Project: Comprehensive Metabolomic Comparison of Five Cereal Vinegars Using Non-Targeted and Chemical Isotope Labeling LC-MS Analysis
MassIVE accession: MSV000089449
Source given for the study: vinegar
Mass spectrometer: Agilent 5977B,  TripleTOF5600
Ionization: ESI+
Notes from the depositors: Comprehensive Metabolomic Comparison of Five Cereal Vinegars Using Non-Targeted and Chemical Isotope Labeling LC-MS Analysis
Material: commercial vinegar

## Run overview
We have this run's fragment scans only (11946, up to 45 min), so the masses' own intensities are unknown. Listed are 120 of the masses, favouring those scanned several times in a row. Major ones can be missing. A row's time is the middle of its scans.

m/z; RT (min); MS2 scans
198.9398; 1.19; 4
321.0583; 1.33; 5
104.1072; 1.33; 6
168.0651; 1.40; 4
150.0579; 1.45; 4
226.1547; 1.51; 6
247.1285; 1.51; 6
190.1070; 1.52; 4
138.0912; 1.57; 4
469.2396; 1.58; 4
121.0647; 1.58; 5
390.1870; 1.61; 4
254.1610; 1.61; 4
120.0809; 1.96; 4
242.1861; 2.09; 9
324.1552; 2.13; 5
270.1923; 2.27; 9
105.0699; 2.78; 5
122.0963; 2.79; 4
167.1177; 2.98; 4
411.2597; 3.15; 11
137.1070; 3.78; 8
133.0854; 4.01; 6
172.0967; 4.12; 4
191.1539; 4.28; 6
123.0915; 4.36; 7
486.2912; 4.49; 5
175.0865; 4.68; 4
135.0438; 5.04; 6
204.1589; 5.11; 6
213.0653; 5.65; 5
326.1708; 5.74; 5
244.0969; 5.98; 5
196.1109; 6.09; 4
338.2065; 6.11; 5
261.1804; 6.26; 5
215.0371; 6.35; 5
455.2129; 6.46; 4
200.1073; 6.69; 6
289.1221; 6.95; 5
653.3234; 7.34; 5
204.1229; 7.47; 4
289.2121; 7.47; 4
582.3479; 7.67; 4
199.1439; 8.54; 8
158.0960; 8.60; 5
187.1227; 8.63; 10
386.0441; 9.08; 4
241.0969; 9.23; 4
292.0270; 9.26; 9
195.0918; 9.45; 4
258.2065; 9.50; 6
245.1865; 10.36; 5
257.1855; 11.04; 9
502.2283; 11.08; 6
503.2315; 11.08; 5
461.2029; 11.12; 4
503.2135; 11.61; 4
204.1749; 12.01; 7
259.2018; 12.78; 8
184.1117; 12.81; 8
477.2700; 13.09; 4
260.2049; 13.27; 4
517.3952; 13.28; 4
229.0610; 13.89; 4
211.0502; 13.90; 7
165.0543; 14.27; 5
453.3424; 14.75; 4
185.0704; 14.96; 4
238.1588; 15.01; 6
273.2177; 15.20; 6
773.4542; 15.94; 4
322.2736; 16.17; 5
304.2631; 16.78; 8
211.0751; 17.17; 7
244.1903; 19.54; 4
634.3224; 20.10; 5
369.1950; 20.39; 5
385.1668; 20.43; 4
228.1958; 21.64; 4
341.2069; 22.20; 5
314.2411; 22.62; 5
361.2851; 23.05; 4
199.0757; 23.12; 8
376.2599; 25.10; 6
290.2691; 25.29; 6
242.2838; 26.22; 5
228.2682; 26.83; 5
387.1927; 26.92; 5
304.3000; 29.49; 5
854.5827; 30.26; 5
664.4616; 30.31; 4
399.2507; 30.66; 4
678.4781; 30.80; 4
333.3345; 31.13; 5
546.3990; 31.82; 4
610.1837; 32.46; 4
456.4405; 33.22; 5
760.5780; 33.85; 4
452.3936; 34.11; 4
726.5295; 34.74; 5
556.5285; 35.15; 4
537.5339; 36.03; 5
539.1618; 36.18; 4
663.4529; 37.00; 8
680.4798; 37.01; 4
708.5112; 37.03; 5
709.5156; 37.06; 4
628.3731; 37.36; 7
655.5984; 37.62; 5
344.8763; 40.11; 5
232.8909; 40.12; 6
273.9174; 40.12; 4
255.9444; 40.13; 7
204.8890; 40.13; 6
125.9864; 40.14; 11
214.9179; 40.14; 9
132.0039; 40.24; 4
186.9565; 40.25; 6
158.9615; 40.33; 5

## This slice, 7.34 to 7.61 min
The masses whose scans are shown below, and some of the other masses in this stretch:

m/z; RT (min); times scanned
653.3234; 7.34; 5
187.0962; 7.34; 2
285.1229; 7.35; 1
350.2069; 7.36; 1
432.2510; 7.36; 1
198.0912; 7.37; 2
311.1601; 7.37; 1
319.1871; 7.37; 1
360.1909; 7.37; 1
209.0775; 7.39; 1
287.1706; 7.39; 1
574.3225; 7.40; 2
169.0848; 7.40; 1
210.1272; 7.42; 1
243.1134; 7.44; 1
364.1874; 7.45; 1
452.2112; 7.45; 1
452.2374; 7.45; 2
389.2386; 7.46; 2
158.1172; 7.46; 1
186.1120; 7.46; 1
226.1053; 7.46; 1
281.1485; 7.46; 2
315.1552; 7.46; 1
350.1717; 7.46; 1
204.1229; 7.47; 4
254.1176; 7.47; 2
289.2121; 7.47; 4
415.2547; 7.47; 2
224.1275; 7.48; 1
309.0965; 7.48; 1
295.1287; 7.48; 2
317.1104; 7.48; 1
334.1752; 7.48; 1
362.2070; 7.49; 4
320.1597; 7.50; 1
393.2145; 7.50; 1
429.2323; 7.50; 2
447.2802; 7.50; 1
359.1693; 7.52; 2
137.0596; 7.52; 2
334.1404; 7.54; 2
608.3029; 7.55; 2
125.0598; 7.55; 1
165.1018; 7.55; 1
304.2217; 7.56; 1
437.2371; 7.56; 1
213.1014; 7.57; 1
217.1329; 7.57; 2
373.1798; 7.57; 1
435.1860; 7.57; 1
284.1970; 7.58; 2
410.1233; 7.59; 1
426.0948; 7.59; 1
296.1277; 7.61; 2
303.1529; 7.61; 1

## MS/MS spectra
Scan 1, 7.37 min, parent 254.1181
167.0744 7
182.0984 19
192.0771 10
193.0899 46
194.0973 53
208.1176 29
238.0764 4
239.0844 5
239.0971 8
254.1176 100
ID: Likely formula C16H15NO2 ([M+H]+, ion C16H16NO2+). Confidence 0.71.
Fragment ions: 167.0744: C12H9N+• | 193.0899: C14H11N+• | 194.0973: C14H12N+ (C2H4O2 lost) | 254.1176: precursor

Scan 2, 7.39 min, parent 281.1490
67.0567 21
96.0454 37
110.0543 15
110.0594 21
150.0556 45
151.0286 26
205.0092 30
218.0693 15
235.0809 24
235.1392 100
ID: Low-mass fragments fit 96.0454 C5H6NO+.

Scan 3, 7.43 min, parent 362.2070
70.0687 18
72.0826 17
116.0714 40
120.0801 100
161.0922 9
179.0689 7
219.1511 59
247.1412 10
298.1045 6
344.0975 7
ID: Low-mass fragments fit 161.0922 C6H13N2O3+, 116.0714 C5H10NO2+.

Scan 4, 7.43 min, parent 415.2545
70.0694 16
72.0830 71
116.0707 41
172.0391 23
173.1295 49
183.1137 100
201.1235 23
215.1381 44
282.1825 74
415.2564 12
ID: Likely formula C19H34N4O6 ([M+H]+, ion C19H35N4O6+). Confidence 0.98.
Fragment ions: 116.0707: C5H10NO2+ | 172.0391: C10H6NO2+ | 173.1295: C8H17N2O2+ | 183.1137: C9H15N2O2+ | 201.1235: C9H17N2O3+ | 215.1381: C10H19N2O3+ | 282.1825: C14H24N3O3+ | 415.2564: precursor
Possible structures for C19H34N4O6 [M+H]+ (probability): CC(C)C(N)C(=O)NC(C(=O)NC(C(=O)N1CCCC1C(=O)O)C(C)C)C(C)O (in silico) 10% | other 90%

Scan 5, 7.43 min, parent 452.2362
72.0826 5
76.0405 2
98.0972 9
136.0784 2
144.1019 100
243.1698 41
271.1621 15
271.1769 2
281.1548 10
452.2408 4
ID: Likely formula C22H33N3O7 ([M+H]+, ion C22H34N3O7+). Confidence 0.97. Likely class: Carboxylic acids and derivatives.
Fragment ions: 98.0972: C6H12N+ | 144.1019: C7H14NO2+ | 243.1698: C12H23N2O3+ | 281.1548: C19H21O2+ | 452.2408: precursor

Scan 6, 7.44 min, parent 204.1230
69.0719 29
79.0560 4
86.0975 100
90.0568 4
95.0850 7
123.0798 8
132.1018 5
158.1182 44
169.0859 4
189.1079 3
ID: The ion is C9H18NO4+. Confidence 1.00. Likely class: Carboxylic acids and derivatives.
Fragment ions: 86.0975: C5H12N+ | 95.0850: C7H11+ | 123.0798: C8H11O+ | 132.1018: C6H14NO2+ (C3H4O2 lost) | 158.1182: C8H16NO2+ (CH2O2 lost) | 169.0859: C9H13O3+ (H2O + NH3 lost)

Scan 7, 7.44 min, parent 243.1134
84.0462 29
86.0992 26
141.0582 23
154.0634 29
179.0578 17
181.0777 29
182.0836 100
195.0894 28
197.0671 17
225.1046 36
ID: Precursor loses H2O to 225.1046.

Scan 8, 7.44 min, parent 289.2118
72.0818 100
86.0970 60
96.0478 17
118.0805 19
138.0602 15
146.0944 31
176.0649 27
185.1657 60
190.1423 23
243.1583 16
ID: Likely formula C14H28N2O4 ([M+H]+, ion C14H29N2O4+). Confidence 0.76.
Fragment ions: 72.0818: C4H10N+ | 86.0970: C5H12N+ | 185.1657: C10H21N2O+ | 243.1583: C13H23O4+ (CH6N2 lost)

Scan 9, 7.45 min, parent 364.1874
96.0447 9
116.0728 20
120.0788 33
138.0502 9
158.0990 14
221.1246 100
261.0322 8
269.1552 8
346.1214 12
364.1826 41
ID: Ion formula probably C18H26N3O5+.

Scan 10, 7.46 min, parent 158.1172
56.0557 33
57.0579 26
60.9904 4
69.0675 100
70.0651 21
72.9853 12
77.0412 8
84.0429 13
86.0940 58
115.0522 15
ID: The ion is C8H16NO2+. This scan alone may not settle the call. Much of the strong signal is not assigned to this ion.

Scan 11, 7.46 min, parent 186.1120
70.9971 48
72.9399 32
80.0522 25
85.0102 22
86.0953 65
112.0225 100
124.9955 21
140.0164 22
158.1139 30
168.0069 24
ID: Ion formula probably C9H16NO3+. Much of the strong signal is not assigned to this ion.

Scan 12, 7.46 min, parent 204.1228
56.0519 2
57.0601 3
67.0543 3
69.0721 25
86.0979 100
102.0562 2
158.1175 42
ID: The ion is C9H18NO4+. This ion alone may not settle the call.

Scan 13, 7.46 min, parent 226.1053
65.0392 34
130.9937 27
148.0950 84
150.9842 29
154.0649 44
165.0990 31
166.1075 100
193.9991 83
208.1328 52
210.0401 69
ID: Unknown.

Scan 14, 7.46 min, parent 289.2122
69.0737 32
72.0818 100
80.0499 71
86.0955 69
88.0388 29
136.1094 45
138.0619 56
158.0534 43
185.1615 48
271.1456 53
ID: Ion formula probably C14H29N2O4+. This scan alone may not settle the call.

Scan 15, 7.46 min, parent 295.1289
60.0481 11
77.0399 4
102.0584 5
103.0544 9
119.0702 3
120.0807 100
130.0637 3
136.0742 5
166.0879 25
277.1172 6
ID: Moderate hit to Glutamylphenylalanine, O=C(O)C(Cc1ccccc1)NC(=O)CCC(N)C(=O)O; C14H18N2O5 as [M+H]+. The formula is firmer than the structure. Ambiguous: 4-amino-4-[(1-carboxy-2-phenylethyl)carbamoyl]butanoic acid (NC(CCC(=O)O)C(=O)NC(Cc1ccccc1)C(=O)O) fits too.
Fragment ions: 103.0544: C8H7+ | 120.0807: C8H10N+ | 166.0879: C9H12NO2+

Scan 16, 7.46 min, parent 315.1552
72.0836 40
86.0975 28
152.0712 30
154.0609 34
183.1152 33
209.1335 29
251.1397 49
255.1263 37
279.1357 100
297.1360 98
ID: Precursor loses 2 H2O to 279.1357, CH2O2 + H2O to 251.1397, C5H8O4 to 183.1152. Low-mass fragments fit 154.0609 C6H8N3O2+, 86.0975 C5H12N+. Commonly read as 86.0975 (leucine or isoleucine immonium), though other structures fit.

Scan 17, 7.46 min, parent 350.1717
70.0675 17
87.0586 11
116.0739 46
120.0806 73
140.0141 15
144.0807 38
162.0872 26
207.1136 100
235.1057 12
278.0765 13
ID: Likely formula C17H23N3O5 ([M+H]+, ion C17H24N3O5+). Confidence 0.96. Likely class: Carboxylic acids and derivatives.
Fragment ions: 120.0806: C8H10N+ | 144.0807: C10H10N+ | 162.0872: C5H12N3O3+ | 207.1136: C11H15N2O2+ | 278.0765: C12H12N3O5+ (C5H12 lost)
Possible structures for C17H23N3O5 [M+H]+ (probability): Ser-Phe-Pro, NC(CO)C(=O)NC(Cc1ccccc1)C(=O)N1CCCC1C(=O)O 46% | other 54%

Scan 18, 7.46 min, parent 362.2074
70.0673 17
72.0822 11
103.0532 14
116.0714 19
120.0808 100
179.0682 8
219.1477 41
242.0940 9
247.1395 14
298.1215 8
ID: Tentatively Phe-Val-Pro, CC(C)C(NC(=O)C(N)Cc1ccccc1)C(=O)N1CCCC1C(=O)O or a related isomer (C19H27N3O4, [M+H]+). Confidence 0.61. Likely class: Carboxylic acids and derivatives.
Fragment ions: 116.0714: C5H10NO2+ | 120.0808: C8H10N+

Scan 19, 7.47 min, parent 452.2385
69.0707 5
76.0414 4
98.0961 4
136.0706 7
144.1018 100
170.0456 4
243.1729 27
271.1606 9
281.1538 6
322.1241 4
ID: Likely formula C22H33N3O7 ([M+H]+, ion C22H34N3O7+). Confidence 0.96. Likely class: Carboxylic acids and derivatives.
Fragment ions: 69.0707: C5H9+ | 98.0961: C6H12N+ | 144.1018: C7H14NO2+ | 170.0456: C7H8NO4+ | 243.1729: C15H21N3+• | 281.1538: C19H21O2+

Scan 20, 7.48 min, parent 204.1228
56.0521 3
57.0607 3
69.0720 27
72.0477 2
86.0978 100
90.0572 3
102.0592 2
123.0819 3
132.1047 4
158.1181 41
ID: The ion is C9H18NO4+. This ion alone may not settle the call.

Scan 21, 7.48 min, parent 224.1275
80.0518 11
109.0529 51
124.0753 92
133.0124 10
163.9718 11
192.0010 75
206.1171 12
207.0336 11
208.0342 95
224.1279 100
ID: Ion formula probably C12H18NO3+.

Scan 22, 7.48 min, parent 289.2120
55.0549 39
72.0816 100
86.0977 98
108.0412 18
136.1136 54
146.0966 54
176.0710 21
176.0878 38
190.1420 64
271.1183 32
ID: Likely formula C14H28N2O4 ([M+H]+, ion C14H29N2O4+). Confidence 0.79. Likely class: Carboxylic acids and derivatives.
Fragment ions: 55.0549: C4H7+ | 72.0816: C4H10N+ | 86.0977: C5H12N+ | 136.1136: C9H14N+ | 146.0966: C10H12N+

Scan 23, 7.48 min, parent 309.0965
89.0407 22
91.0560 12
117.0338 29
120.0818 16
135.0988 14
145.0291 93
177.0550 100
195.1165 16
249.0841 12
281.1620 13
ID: Precursor loses C5H8O4 to 177.0550. Low-mass fragments fit 120.0818 C8H10N+. Commonly read as 120.0818 (phenylalanine immonium), though other structures fit.

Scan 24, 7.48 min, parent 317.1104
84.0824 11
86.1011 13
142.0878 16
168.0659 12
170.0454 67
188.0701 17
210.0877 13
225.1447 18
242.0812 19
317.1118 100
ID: Likely formula C14H18N2O5 ([M+Na]+, ion C14H18N2NaO5+). Confidence 0.93. Likely class: Carboxylic acids and derivatives. This ion alone may not settle the call.
Fragment ions: 168.0659: C8H10NO3+ | 170.0454: C7H8NO4+ | 188.0701: C11H10NO2+ | 242.0812: C14H12NO3+ | 317.1118: precursor

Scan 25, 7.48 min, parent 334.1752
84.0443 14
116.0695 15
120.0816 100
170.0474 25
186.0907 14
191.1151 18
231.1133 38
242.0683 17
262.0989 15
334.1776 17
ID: Ion formula probably C17H24N3O4+. Confidence 0.57.
Fragment ions: 84.0443: C4H6NO+ | 120.0816: C8H10N+ | 170.0474: C10H6N2O+• | 186.0907: C12H12NO+ | 231.1133: C13H15N2O2+ | 334.1776: precursor
Possible structures for C17H23N3O4 [M+H]+ (probability): Ala-Phe-Pro, CC(N)C(=O)NC(Cc1ccccc1)C(=O)N1CCCC1C(=O)O 29% | Phe-Ala-Pro, CC(NC(=O)C(N)Cc1ccccc1)C(=O)N1CCCC1C(=O)O 17% | other 54%

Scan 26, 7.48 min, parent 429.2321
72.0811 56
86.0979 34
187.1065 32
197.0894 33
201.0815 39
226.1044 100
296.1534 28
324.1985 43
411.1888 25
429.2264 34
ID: Low-mass fragments fit 72.0811 C4H10N+.

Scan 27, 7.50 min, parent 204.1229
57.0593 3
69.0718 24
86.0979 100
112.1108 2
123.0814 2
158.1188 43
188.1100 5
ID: The ion is C9H18NO4+. This ion alone may not settle the call. Much of the strong signal is not assigned to this ion.

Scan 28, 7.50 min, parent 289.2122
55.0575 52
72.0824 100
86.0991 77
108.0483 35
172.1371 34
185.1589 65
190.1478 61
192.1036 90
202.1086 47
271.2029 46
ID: Ion formula probably C14H29N2O4+. This scan alone may not settle the call. Much of the strong signal is not assigned to this ion.

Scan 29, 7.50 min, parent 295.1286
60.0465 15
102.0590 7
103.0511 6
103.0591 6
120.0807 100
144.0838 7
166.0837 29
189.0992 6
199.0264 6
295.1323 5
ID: Likely formula C14H18N2O5 ([M+H]+, ion C14H19N2O5+). Confidence 1.00. Likely class: Carboxylic acids and derivatives.
Fragment ions: 103.0511: C3H7N2O2+ | 120.0807: C8H10N+ | 295.1323: precursor
Possible structures for C14H18N2O5 [M+H]+ (probability): Glutamylphenylalanine, NC(CCC(=O)NC(Cc1ccccc1)C(=O)O)C(=O)O 24% | CC(=O)NC(CO)C(=O)NC(Cc1ccccc1)C(=O)O 11% | other 65%

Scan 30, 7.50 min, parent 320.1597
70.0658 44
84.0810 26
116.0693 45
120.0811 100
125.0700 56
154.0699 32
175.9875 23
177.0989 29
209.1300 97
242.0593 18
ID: Low-mass fragments fit 120.0811 C8H10N+, 84.0810 C5H10N+, 70.0658 C4H8N+. Commonly read as 120.0811 (phenylalanine immonium), 84.0810 (lysine or pipecolate immonium), 70.0658 (proline immonium), though other structures fit.

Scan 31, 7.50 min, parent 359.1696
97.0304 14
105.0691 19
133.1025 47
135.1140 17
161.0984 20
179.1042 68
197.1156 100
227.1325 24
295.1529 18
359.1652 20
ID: Ion formula probably C17H27O8+. The call may need more than this one scan.

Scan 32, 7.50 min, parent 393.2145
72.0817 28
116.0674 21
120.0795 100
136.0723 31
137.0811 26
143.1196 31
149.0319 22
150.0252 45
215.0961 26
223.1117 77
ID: Low-mass fragments fit 72.0817 C4H10N+.

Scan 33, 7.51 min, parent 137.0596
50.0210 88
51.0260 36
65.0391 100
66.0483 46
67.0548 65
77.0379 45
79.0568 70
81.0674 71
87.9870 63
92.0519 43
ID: Precursor loses C2H4O2 to 77.0379. Low-mass fragments fit 67.0548 C5H7+, 65.0391 C5H5+.

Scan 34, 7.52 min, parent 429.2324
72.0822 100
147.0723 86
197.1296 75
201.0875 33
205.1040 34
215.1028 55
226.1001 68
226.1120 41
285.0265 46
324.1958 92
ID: Unassigned.

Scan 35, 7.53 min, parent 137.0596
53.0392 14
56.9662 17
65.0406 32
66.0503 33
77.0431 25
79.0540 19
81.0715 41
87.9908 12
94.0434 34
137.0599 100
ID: The ion is C8H9O2+. This scan alone may not settle the call. Much of the strong signal is not assigned to this ion.

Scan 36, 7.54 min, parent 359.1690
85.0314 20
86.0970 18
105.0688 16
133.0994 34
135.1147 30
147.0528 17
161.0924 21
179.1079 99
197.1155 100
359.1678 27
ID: Precursor loses C6H10O5 to 197.1155, C6H12O6 to 179.1079. Low-mass fragments fit 86.0970 C5H12N+. Commonly read as 86.0970 (leucine or isoleucine immonium), though other structures fit.

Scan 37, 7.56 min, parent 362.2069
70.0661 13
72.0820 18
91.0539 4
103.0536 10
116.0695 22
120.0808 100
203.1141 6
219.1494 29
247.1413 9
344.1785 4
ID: Tentatively Phe-Val-Pro, CC(C)C(NC(=O)C(N)Cc1ccccc1)C(=O)N1CCCC1C(=O)O or a related isomer (C19H27N3O4, [M+H]+). Confidence 0.62. Likely class: Carboxylic acids and derivatives.
Fragment ions: 70.0661: C4H8N+ | 72.0820: C4H10N+ | 103.0536: C8H7+ | 120.0808: C8H10N+ | 219.1494: C13H19N2O+

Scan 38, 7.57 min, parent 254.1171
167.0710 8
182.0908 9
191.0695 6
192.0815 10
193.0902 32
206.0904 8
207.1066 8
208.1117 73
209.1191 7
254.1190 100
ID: Ion formula probably C16H16NO2+. The call may need more than this one scan. Confidence 0.70.
Fragment ions: 192.0815: C14H10N+ (C2H6O2 lost) | 193.0902: C14H11N+• | 208.1117: C15H14N+ (CH2O2 lost) | 254.1190: precursor

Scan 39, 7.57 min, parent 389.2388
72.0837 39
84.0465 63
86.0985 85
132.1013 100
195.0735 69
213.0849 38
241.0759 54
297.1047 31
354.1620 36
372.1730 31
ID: Ion formula probably C17H33N4O6+. Much of the strong signal is not assigned to this ion.

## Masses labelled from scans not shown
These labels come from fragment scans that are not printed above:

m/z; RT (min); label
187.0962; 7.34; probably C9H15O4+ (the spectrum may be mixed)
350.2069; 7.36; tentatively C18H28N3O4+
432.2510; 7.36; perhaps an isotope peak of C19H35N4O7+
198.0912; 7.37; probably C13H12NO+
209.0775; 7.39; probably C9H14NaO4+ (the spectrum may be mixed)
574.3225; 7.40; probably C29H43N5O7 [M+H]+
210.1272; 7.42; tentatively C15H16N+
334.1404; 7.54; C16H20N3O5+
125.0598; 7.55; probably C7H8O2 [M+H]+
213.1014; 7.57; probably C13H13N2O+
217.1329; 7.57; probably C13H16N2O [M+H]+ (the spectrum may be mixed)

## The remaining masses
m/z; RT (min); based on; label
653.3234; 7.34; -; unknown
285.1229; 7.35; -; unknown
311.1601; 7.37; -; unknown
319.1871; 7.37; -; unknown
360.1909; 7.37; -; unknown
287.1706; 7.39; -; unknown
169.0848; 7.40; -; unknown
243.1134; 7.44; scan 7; unknown
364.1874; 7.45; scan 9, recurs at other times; tentatively C18H26N3O5+ (perhaps background, or a peak's tail)
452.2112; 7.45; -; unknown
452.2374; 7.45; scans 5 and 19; probably C22H33N3O7 [M+H]+
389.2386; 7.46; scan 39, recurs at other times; tentatively C17H33N4O6+ (the spectrum may be mixed) (perhaps background, or a peak's tail)
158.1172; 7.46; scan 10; probably C8H16NO2+ (the spectrum may be mixed)
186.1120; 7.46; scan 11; tentatively C9H16NO3+ (the spectrum may be mixed)
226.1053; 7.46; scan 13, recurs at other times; unknown (perhaps background, or a peak's tail)
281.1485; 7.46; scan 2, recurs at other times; unknown (perhaps background, or a peak's tail)
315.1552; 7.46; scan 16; unknown
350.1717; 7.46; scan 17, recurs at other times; probably C17H23N3O5 [M+H]+ (perhaps background, or a peak's tail)
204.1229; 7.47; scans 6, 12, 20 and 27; C9H18NO4+
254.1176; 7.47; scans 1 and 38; probably C16H15NO2 [M+H]+
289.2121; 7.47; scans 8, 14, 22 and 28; probably C14H28N2O4 [M+H]+
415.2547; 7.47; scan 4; probably C19H34N4O6 [M+H]+
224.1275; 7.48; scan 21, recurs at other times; tentatively C12H18NO3+ (perhaps background, or a peak's tail)
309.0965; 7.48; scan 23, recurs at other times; unknown (perhaps background, or a peak's tail)
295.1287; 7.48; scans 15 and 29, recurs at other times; tentatively Glutamylphenylalanine or an isomer, C14H18N2O5 [M+H]+ (perhaps background, or a peak's tail)
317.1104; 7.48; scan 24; probably C14H18N2O5 [M+Na]+
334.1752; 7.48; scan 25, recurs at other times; tentatively C17H24N3O4+ (perhaps background, or a peak's tail)
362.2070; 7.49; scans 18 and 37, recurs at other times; tentatively Phe-Val-Pro or an isomer, C19H27N3O4 [M+H]+ (perhaps background, or a peak's tail)
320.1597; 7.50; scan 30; unknown
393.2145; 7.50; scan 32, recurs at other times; unknown (perhaps background, or a peak's tail)
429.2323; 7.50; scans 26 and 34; unknown
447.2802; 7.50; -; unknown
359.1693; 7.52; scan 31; tentatively C17H27O8+
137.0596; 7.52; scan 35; probably C8H9O2+ (the spectrum may be mixed)
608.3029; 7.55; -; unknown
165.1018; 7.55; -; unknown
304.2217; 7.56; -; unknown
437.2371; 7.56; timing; probably [M+Na]+ of the molecule that gives 415.2547 (C19H34N4O6)
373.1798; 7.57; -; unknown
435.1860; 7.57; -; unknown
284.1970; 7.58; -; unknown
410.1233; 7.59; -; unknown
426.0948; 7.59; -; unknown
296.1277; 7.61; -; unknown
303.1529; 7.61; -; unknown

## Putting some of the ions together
- At 7.47 min, 2 masses probably come from one molecule, C19H34N4O6: 415.2547 [M+H]+ and 437.2371 [M+Na]+.